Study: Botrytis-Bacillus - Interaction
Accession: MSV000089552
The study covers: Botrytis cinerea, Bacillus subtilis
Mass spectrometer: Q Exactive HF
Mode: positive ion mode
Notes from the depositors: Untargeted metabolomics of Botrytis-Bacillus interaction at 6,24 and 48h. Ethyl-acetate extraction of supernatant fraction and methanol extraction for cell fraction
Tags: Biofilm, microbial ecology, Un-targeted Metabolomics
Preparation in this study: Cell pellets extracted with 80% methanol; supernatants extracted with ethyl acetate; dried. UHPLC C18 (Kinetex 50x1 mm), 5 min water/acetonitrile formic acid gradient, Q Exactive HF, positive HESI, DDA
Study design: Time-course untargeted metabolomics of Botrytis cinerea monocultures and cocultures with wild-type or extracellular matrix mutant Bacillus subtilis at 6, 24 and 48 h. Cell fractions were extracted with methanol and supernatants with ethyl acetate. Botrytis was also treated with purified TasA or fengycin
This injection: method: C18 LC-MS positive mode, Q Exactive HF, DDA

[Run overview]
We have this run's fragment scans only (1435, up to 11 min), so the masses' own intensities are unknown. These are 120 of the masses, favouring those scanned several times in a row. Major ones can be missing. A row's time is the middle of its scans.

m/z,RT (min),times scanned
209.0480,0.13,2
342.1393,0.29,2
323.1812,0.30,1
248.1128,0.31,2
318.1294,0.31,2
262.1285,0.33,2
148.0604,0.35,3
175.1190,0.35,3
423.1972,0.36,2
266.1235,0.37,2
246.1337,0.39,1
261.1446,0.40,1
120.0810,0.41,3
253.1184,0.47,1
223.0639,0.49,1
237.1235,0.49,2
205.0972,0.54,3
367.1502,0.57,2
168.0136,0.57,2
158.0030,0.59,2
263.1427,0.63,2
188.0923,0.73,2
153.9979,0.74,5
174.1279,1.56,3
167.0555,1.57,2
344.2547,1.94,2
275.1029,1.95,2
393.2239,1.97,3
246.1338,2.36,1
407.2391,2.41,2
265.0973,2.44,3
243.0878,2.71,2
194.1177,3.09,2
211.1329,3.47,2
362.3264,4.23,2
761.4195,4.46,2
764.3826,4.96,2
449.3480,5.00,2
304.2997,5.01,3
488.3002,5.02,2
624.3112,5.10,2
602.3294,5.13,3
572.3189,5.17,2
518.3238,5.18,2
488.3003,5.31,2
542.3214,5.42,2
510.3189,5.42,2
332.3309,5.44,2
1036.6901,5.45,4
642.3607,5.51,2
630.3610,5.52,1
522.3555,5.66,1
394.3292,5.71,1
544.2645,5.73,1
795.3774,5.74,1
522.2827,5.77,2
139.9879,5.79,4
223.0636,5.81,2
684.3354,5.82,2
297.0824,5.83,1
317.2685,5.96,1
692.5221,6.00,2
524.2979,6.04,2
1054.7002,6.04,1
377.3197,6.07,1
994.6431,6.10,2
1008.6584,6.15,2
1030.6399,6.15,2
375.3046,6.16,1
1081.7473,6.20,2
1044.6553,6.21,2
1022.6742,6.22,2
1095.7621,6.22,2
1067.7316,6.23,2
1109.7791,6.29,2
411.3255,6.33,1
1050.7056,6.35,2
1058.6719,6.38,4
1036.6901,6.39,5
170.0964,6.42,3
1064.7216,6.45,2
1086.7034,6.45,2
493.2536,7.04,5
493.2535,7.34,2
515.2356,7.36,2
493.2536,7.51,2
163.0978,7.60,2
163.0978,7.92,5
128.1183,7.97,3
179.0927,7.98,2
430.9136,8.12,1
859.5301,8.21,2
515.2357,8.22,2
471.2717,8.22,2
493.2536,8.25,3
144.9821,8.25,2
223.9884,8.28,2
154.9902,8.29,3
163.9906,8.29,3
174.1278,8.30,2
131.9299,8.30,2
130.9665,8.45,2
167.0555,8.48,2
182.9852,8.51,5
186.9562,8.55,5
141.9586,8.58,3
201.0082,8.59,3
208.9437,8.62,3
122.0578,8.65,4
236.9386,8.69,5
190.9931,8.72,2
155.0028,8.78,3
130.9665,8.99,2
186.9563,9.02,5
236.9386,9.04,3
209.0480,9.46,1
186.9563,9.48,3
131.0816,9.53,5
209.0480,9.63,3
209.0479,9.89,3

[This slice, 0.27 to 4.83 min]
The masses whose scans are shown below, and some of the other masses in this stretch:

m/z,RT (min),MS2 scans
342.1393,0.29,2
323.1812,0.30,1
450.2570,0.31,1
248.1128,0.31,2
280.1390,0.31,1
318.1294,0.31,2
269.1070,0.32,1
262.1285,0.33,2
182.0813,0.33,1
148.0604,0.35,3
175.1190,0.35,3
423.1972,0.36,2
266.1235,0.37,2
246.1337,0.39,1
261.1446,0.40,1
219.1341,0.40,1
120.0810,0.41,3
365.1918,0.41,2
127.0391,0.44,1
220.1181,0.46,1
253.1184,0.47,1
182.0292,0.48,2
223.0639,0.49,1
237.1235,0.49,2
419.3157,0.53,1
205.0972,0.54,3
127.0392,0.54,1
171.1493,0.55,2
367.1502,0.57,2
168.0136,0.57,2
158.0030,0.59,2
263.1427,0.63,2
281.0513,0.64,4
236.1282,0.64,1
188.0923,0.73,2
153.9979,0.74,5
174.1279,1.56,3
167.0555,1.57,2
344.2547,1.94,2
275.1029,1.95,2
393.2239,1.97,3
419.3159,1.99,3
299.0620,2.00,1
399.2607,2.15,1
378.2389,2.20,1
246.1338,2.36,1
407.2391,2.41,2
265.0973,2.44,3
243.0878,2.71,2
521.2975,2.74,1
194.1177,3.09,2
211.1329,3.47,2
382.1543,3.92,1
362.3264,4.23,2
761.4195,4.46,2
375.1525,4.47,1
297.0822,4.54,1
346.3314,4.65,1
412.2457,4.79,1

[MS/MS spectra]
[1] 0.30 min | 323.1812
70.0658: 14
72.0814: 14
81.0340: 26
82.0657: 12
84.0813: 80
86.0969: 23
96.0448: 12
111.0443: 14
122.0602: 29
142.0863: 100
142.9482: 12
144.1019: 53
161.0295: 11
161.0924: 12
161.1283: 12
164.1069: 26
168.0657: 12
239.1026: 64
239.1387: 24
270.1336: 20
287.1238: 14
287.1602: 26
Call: Best ion formula, uncertain: C13H27N2O7+.
Peak formulas, by exact mass: 287.1602: C13H23N2O5+; 270.1336: C13H20NO5+; 239.1387: C12H19N2O3+; 239.1026: C11H15N2O4+; 168.0657: C8H10NO3+; 164.1069: C10H14NO+; 161.1283: C7H17N2O2+; 161.0924: C6H13N2O3+; 144.1019: C7H14NO2+; 142.0863: C7H12NO2+; 122.0602: C7H8NO+; 111.0443: C6H7O2+; 96.0448: C5H6NO+; 86.0969: C5H12N+; 84.0813: C5H10N+; 82.0657: C5H8N+; 81.0340: C5H5O+; 72.0814: C4H10N+; 70.0658: C4H8N+

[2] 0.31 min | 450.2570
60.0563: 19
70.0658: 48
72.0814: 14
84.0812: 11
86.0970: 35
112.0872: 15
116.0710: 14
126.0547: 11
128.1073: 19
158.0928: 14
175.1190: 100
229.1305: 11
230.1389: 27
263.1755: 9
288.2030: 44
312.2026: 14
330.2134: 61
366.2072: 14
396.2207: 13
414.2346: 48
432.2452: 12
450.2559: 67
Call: Ion C18H36N5O8+, likely [M+H]+ of C18H35N5O8; structure open. Likely class: Carboxylic acids and derivatives.
Peak formulas, by exact mass: 450.2559: C18H36N5O8+ precursor; 432.2452: C18H34N5O7+; 414.2346: C18H32N5O6+; 330.2134: C14H28N5O4+; 288.2030: C12H26N5O3+; 263.1755: C15H23N2O2+; 230.1389: C11H20NO4+; 229.1305: C9H17N4O3+; 175.1190: C6H15N4O2+; 158.0928: C6H12N3O2+; 128.1073: C7H14NO+; 126.0547: C6H8NO2+; 116.0710: C5H10NO2+; 112.0872: C5H10N3+; 86.0970: C5H12N+; 84.0812: C5H10N+; 72.0814: C4H10N+; 70.0658: C4H8N+

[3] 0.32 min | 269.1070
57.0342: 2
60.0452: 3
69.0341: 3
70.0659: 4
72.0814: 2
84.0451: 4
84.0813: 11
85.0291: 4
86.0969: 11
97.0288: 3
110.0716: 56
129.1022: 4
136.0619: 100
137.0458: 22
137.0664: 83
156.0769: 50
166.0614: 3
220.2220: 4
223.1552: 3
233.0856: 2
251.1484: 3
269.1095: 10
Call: Best ion formula, uncertain: C11H17N4O2S+. This spectrum alone may not be enough to confirm it.

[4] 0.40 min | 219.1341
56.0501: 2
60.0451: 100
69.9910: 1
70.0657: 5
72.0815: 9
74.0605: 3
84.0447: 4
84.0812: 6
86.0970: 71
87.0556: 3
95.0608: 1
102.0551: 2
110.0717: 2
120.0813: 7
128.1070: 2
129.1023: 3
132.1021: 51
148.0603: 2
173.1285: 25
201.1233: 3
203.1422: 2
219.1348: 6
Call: The ion is C9H19N2O4+. Likely class: Carboxylic acids and derivatives.
Peak formulas, by exact mass: 219.1348: C9H19N2O4+ precursor; 173.1285: C8H17N2O2+; 132.1021: C6H14NO2+; 120.0813: C8H10N+; 86.0970: C5H12N+; 84.0812: C5H10N+; 72.0815: C4H10N+; 70.0657: C4H8N+; 60.0451: C2H6NO+

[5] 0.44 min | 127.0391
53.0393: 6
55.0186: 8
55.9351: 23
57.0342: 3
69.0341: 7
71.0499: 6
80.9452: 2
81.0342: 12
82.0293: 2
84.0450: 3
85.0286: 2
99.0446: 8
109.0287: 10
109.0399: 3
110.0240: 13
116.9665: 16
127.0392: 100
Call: The ion is C6H7O3+.
Peak formulas, by exact mass: 127.0392: C6H7O3+ precursor; 109.0287: C6H5O2+; 99.0446: C5H7O2+; 85.0286: C4H5O2+; 81.0342: C5H5O+; 71.0499: C4H7O+; 69.0341: C4H5O+; 57.0342: C3H5O+; 55.0186: C3H3O+; 53.0393: C4H5+

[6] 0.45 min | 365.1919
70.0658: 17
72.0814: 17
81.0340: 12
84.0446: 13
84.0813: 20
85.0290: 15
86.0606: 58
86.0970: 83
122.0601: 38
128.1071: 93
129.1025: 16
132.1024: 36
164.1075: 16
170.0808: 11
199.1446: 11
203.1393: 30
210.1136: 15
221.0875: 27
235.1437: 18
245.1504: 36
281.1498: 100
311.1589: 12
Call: Ion C15H29N2O8+, likely [M+H]+ of C15H28N2O8; structure open. A better scan would help confirm this.
Peak formulas, by exact mass: 281.1498: C14H21N2O4+; 245.1504: C11H21N2O4+; 235.1437: C13H19N2O2+; 203.1393: C9H19N2O3+; 199.1446: C10H19N2O2+; 170.0808: C8H12NO3+; 164.1075: C10H14NO+; 132.1024: C6H14NO2+; 129.1025: C6H13N2O+; 128.1071: C7H14NO+; 122.0601: C7H8NO+; 86.0970: C5H12N+; 86.0606: C4H8NO+; 85.0290: C4H5O2+; 84.0813: C5H10N+; 84.0446: C4H6NO+; 81.0340: C5H5O+; 72.0814: C4H10N+; 70.0658: C4H8N+

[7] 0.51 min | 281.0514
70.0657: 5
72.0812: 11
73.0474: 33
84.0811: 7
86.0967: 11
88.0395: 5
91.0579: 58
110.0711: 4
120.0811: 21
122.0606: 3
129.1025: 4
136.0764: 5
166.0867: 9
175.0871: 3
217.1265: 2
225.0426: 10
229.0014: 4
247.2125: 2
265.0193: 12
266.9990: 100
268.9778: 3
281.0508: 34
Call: Likely siloxane background ion.

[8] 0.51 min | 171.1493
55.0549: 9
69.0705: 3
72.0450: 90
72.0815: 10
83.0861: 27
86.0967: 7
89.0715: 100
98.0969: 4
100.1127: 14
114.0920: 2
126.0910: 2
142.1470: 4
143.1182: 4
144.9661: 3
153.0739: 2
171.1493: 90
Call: Ion C9H19N2O+, likely [M+H]+ of C9H18N2O; structure open.
Peak formulas, by exact mass: 171.1493: C9H19N2O+ precursor; 143.1182: C7H15N2O+; 100.1127: C6H14N+; 98.0969: C6H12N+; 89.0715: C3H9N2O+; 86.0967: C5H12N+; 83.0861: C6H11+; 72.0815: C4H10N+; 72.0450: C3H6NO+; 55.0549: C4H7+
Ranked candidates for C9H18N2O [M+H]+: 0.27 3-Cyclohexyl-1,1-dimethylurea, CN(C)C(=O)NC1CCCCC1; 0.73 not listed

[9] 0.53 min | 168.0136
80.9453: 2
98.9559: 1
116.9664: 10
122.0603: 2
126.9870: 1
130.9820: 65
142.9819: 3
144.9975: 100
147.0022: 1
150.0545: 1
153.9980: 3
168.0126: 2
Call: Likely inorganic or metal-containing ion. A better scan would help confirm this.

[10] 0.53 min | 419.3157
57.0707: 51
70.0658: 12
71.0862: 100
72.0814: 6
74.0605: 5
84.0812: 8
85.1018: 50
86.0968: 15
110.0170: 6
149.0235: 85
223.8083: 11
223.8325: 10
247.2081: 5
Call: Low-mass fragments fit 86.0968 C5H12N+, 85.1018 C6H13+, 84.0812 C5H10N+, 74.0605 C3H8NO+, 72.0814 C4H10N+, 71.0862 C5H11+, 70.0658 C4H8N+.

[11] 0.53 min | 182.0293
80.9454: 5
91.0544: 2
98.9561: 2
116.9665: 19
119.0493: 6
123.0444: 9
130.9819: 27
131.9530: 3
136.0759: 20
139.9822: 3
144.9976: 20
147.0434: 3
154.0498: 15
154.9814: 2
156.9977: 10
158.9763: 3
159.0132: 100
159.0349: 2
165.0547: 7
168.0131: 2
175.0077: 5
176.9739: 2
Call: Likely inorganic or metal-containing ion. A better scan would help confirm this.

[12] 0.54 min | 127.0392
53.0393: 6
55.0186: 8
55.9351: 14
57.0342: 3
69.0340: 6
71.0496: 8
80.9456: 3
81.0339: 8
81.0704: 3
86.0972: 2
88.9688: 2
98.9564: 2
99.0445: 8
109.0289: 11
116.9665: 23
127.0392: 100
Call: The ion is C6H7O3+. Likely class: Pyrans.
Peak formulas, by exact mass: 127.0392: C6H7O3+ precursor; 109.0289: C6H5O2+; 99.0445: C5H7O2+; 81.0339: C5H5O+; 71.0496: C4H7O+; 69.0340: C4H5O+; 57.0342: C3H5O+; 55.0186: C3H3O+; 53.0393: C4H5+

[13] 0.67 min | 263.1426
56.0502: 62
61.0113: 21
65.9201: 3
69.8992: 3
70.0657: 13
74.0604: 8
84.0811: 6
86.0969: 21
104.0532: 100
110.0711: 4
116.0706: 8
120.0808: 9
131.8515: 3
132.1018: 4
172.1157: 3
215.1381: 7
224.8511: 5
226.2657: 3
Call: Ion C11H23N2O3S+, likely [M+H]+ of C11H22N2O3S; structure open.
Peak formulas, by exact mass: 132.1018: C6H14NO2+; 120.0808: C8H10N+; 116.0706: C5H10NO2+; 104.0532: C4H10NS+; 86.0969: C5H12N+; 84.0811: C5H10N+; 74.0604: C3H8NO+; 70.0657: C4H8N+; 61.0113: C2H5S+; 56.0502: C3H6N+

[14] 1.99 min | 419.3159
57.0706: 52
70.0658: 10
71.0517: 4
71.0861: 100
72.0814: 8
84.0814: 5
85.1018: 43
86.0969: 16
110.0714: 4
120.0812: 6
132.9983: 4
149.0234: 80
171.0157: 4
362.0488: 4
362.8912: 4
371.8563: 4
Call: Low-mass fragments fit 120.0812 C8H10N+, 86.0969 C5H12N+, 85.1018 C6H13+, 84.0814 C5H10N+, 72.0814 C4H10N+, 71.0861 C5H11+, 70.0658 C4H8N+, 57.0706 C4H9+. Commonly read as 86.0969 (leucine or isoleucine immonium), though other structures fit.

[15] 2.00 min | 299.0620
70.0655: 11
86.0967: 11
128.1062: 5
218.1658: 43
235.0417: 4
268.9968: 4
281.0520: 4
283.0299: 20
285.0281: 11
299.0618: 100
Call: Precursor loses H2O to 281.0520. Low-mass fragments fit 86.0967 C5H12N+, 70.0655 C4H8N+. Commonly read as 86.0967 (leucine or isoleucine immonium), 70.0655 (proline immonium), though other structures fit.

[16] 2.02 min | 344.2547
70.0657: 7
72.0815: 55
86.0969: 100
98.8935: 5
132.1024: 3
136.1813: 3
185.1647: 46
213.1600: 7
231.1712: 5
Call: Ion C17H34N3O4+, likely [M+H]+ of C17H33N3O4; structure open. Likely class: Polypeptides.
Peak formulas, by exact mass: 231.1712: C11H23N2O3+; 213.1600: C11H21N2O2+; 185.1647: C10H21N2O+; 86.0969: C5H12N+; 72.0815: C4H10N+; 70.0657: C4H8N+
Ranked candidates for C17H33N3O4 [M+H]+: 0.06 Val-Ile-Ile, CCC(C)C(NC(=O)C(NC(=O)C(N)C(C)C)C(C)CC)C(=O)O; 0.04 Val-Ile-Leu, CCC(C)C(NC(=O)C(N)C(C)C)C(=O)NC(CC(C)C)C(=O)O; 0.03 Val-Leu-Ile, CCC(C)C(NC(=O)C(CC(C)C)NC(=O)C(N)C(C)C)C(=O)O; 0.87 not listed

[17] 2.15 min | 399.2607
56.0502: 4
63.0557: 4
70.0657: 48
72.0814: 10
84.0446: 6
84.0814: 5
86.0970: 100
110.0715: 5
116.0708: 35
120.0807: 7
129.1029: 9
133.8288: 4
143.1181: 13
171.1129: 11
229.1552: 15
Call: Ion C19H35N4O5+, likely [M+H]+ of C19H34N4O5; structure open. Likely class: Polypeptides.
Peak formulas, by exact mass: 229.1552: C11H21N2O3+; 171.1129: C8H15N2O2+; 143.1181: C7H15N2O+; 129.1029: C6H13N2O+; 120.0807: C8H10N+; 116.0708: C5H10NO2+; 110.0715: C5H8N3+; 86.0970: C5H12N+; 84.0814: C5H10N+; 84.0446: C4H6NO+; 72.0814: C4H10N+; 70.0657: C4H8N+
Ranked candidates for C19H34N4O5 [M+H]+: 0.07 CCC(C)C(NC(=O)CN)C(=O)NC(C(=O)N1CCCC1C(=O)O)C(C)CC (in silico); 0.06 CCC(C)C(NC(=O)CN)C(=O)NC(CC(C)C)C(=O)N1CCCC1C(=O)O (in silico); 0.87 not listed

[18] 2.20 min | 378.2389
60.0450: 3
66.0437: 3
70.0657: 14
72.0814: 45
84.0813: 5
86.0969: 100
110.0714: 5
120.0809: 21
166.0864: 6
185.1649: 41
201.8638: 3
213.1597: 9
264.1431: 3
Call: [M+H]+ of C20H31N3O4; a weak lead is Val-Ile-Phe, CCC(C)C(NC(=O)C(N)C(C)C)C(=O)NC(Cc1ccccc1)C(=O)O or something close to it.
Peak formulas, by exact mass: 213.1597: C11H21N2O2+; 185.1649: C10H21N2O+; 166.0864: C9H12NO2+; 120.0809: C8H10N+; 110.0714: C5H8N3+; 86.0969: C5H12N+; 84.0813: C5H10N+; 72.0814: C4H10N+; 70.0657: C4H8N+

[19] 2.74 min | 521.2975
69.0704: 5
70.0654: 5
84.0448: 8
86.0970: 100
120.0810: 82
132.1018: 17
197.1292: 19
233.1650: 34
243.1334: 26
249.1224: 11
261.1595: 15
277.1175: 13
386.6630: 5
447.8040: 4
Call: Ion C26H41N4O7+, likely [M+H]+ of C26H40N4O7; structure open.
Peak formulas, by exact mass: 261.1595: C15H21N2O2+; 233.1650: C14H21N2O+; 197.1292: C10H17N2O2+; 132.1018: C6H14NO2+; 120.0810: C8H10N+; 86.0970: C5H12N+; 84.0448: C4H6NO+; 70.0654: C4H8N+; 69.0704: C5H9+

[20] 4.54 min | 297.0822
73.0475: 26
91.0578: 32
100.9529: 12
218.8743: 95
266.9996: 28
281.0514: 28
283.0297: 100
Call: Reads as iron adduct ion (FeC10H25O4S+).

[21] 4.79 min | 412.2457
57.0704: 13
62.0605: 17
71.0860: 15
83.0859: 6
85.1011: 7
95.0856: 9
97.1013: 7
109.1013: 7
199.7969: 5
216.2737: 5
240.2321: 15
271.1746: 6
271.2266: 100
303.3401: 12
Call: Fragments are those of a lysophosphatidylethanolamine. Mass fits LPE 13:0, C18H38NO7P, as [M+H]+.
Peak formulas, by exact mass: 271.2266: C16H31O3+; 240.2321: C15H30NO+; 109.1013: C8H13+; 97.1013: C7H13+; 95.0856: C7H11+; 85.1011: C6H13+; 83.0859: C6H11+; 71.0860: C5H11+; 62.0605: C2H8NO+; 57.0704: C4H9+

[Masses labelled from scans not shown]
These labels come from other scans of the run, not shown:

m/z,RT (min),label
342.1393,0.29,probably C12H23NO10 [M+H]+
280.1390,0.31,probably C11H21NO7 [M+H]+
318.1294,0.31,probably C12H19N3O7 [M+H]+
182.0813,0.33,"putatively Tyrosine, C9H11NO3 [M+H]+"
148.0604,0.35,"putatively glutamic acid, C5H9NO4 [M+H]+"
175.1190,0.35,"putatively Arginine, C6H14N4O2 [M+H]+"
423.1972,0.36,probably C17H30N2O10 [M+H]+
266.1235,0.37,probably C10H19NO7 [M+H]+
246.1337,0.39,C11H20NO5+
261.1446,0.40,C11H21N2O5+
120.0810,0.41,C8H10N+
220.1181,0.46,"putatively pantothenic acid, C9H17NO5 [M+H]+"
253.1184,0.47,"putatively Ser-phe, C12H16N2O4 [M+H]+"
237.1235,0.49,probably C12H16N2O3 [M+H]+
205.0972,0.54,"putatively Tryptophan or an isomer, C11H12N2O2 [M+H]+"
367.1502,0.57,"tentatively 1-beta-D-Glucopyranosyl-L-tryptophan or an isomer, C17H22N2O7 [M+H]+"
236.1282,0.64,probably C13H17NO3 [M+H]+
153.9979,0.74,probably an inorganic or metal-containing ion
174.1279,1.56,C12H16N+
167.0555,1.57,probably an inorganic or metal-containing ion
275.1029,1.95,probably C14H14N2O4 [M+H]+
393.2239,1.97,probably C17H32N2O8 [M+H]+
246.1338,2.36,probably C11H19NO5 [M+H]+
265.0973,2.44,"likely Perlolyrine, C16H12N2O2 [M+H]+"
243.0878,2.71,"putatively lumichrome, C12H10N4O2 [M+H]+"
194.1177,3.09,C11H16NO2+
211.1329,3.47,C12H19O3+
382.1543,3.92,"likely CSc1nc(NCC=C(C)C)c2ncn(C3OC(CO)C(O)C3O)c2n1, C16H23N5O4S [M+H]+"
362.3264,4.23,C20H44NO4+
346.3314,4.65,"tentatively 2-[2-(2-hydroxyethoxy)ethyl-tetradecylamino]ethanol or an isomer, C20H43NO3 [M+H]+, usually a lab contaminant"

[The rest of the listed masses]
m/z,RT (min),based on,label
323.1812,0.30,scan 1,tentatively C13H27N2O7+
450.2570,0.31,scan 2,probably C18H35N5O8 [M+H]+
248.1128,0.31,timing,probably [M+H-H2O]+ of the molecule that gives 266.1235 (C10H19NO7)
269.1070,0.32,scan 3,tentatively C11H17N4O2S+
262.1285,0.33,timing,probably [M+H-H2O]+ of the molecule that gives 280.1390 (C11H21NO7)
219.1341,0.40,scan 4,C9H19N2O4+
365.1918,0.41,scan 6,probably C15H28N2O8 [M+H]+
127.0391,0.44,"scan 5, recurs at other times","C6H7O3+ (perhaps background, or a peak's tail)"
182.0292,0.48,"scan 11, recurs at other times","probably an inorganic or metal-containing ion (perhaps background, or a peak's tail)"
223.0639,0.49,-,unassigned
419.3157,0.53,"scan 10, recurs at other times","unassigned (perhaps background, or a peak's tail)"
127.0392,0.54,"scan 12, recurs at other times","C6H7O3+ (perhaps background, or a peak's tail)"
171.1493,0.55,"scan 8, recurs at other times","probably C9H18N2O [M+H]+ (perhaps background, or a peak's tail)"
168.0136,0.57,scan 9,probably an inorganic or metal-containing ion
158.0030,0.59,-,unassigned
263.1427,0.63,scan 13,probably C11H22N2O3S [M+H]+
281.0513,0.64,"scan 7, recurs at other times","probably a siloxane background ion (perhaps background, or a peak's tail)"
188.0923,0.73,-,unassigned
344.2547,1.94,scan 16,probably C17H33N3O4 [M+H]+
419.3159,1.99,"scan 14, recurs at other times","unassigned (perhaps background, or a peak's tail)"
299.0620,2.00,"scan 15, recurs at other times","unassigned (perhaps background, or a peak's tail)"
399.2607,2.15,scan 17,probably C19H34N4O5 [M+H]+
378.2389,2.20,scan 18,"tentatively Val-Ile-Phe or an isomer, C20H31N3O4 [M+H]+"
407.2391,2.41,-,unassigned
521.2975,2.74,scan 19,probably C26H40N4O7 [M+H]+
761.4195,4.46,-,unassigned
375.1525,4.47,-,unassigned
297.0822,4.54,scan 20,probably an iron adduct ion
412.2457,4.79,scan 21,"LPE 13:0, C18H38NO7P [M+H]+"

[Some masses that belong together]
- At 0.31 min, 2 masses probably come from one molecule, C11H21NO7: 280.1390 [M+H]+ and 262.1285 [M+H-H2O]+.
- At 0.37 min, 2 masses probably come from one molecule, C10H19NO7: 266.1235 [M+H]+ and 248.1128 [M+H-H2O]+.